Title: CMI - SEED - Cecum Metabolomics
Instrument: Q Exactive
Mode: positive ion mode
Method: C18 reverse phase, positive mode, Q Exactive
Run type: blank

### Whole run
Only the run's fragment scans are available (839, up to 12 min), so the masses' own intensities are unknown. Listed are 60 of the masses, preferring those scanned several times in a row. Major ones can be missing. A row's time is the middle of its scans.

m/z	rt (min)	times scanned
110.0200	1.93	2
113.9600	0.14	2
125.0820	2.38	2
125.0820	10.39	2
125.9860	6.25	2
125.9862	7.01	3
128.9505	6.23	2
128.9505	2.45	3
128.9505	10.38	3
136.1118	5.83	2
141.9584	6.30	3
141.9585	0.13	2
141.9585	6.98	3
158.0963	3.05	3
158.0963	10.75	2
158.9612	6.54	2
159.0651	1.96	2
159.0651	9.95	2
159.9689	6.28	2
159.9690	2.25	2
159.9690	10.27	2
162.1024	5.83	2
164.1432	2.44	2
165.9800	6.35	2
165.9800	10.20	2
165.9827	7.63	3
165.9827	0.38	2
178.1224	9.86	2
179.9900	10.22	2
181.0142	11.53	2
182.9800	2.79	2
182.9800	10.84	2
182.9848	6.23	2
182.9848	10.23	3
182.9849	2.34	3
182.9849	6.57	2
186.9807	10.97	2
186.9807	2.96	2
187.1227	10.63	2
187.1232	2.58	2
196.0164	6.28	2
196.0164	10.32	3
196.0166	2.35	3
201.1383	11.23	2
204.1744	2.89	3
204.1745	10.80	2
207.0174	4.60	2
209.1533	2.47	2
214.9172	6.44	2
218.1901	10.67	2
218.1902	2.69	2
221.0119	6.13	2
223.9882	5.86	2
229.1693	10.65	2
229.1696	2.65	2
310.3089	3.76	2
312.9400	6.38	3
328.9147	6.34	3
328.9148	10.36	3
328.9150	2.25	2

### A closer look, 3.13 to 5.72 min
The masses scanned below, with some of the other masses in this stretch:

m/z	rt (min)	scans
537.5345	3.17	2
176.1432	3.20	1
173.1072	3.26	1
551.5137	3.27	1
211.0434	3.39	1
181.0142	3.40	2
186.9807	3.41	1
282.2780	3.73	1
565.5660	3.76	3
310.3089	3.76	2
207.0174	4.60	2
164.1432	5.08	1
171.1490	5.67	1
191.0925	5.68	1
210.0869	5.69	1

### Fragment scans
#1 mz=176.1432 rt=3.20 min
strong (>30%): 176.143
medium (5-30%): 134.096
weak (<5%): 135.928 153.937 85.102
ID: Composition C12H18N+; not identified further.
Assigned peaks: 176.143 C12H18N+ (precursor); 134.096 C9H12N+ loss of C3H6; 85.102 C6H13+ loss of C6H5N

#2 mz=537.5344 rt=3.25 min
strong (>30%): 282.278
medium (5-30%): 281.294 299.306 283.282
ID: Ion C34H69N2O2+, likely [M+H]+ of C34H68N2O2; structure open.
Chance of each structure for C34H68N2O2 [M+H]+: N-[2-(hexadecanoylamino)ethyl]hexadecanamide, CCCCCCCCCCCCCCCC(=O)NCCNC(=O)CCCCCCCCCCCCCCC (58%); something else (42%)
Assigned peaks: 299.306 C18H39N2O+; 282.278 C18H36NO+; 281.294 C18H37N2+

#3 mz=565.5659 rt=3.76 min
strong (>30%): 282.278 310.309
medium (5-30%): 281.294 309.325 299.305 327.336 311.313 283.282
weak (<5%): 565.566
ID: Ion C36H73N2O2+, likely [M+H]+ of C36H72N2O2; structure open.
Chance of each structure for C36H72N2O2 [M+H]+: N-[2-(hexadecanoylamino)ethyl]octadecanamide, CCCCCCCCCCCCCCCCCC(=O)NCCNC(=O)CCCCCCCCCCCCCCC (57%); something else (43%)
Assigned peaks: 565.566 C36H73N2O2+ (precursor); 327.336 C20H43N2O+; 310.309 C20H40NO+; 309.325 C20H41N2+; 299.305 C18H39N2O+; 282.278 C18H36NO+; 281.294 C18H37N2+

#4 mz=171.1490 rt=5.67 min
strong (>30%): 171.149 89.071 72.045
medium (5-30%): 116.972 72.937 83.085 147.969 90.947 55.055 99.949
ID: Ion C9H19N2O+, likely [M+H]+ of C9H18N2O; structure open.
Chance of each structure for C9H18N2O [M+H]+: 3-Cyclohexyl-1,1-dimethylurea, CN(C)C(=O)NC1CCCCC1 (42%); something else (58%)
Assigned peaks: 171.149 C9H19N2O+ (precursor); 89.071 C3H9N2O+ loss of C6H10; 83.085 C6H11+ loss of C3H8N2O; 72.045 C3H6NO+ loss of C6H13N; 55.055 C4H7+

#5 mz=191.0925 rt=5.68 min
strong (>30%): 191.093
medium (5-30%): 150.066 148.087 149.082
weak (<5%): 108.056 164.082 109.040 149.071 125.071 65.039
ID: Composition C9H11N4O+; not identified further.
Assigned peaks: 191.093 C9H11N4O+ (precursor); 164.082 C8H10N3O+ loss of HCN; 150.066 C7H8N3O+ loss of C2H3N; 149.082 C7H9N4+ loss of C2H2O; 149.071 C8H9N2O+ loss of CH2N2; 148.087 C8H10N3+ loss of HNCO; 125.071 C6H9N2O+ loss of C3H2N2; 109.040 C5H5N2O+ loss of C4H6N2; 108.056 C5H6N3+ loss of C4H5NO; 65.039 C5H5+

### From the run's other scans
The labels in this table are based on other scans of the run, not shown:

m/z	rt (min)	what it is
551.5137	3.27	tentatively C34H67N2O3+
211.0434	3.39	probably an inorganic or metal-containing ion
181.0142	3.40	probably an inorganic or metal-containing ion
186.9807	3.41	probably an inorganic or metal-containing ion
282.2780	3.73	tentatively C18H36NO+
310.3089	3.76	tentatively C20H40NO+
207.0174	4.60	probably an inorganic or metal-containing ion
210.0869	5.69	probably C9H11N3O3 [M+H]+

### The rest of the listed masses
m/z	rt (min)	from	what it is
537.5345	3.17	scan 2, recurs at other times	probably C34H68N2O2 [M+H]+ (perhaps background, or a peak's tail)
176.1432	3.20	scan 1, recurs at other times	C12H18N+ (perhaps background, or a peak's tail)
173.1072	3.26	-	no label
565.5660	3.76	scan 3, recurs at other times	probably C36H72N2O2 [M+H]+ (perhaps background, or a peak's tail)
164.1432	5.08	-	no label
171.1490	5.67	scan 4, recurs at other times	probably C9H18N2O [M+H]+ (perhaps background, or a peak's tail)
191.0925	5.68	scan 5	C9H11N4O+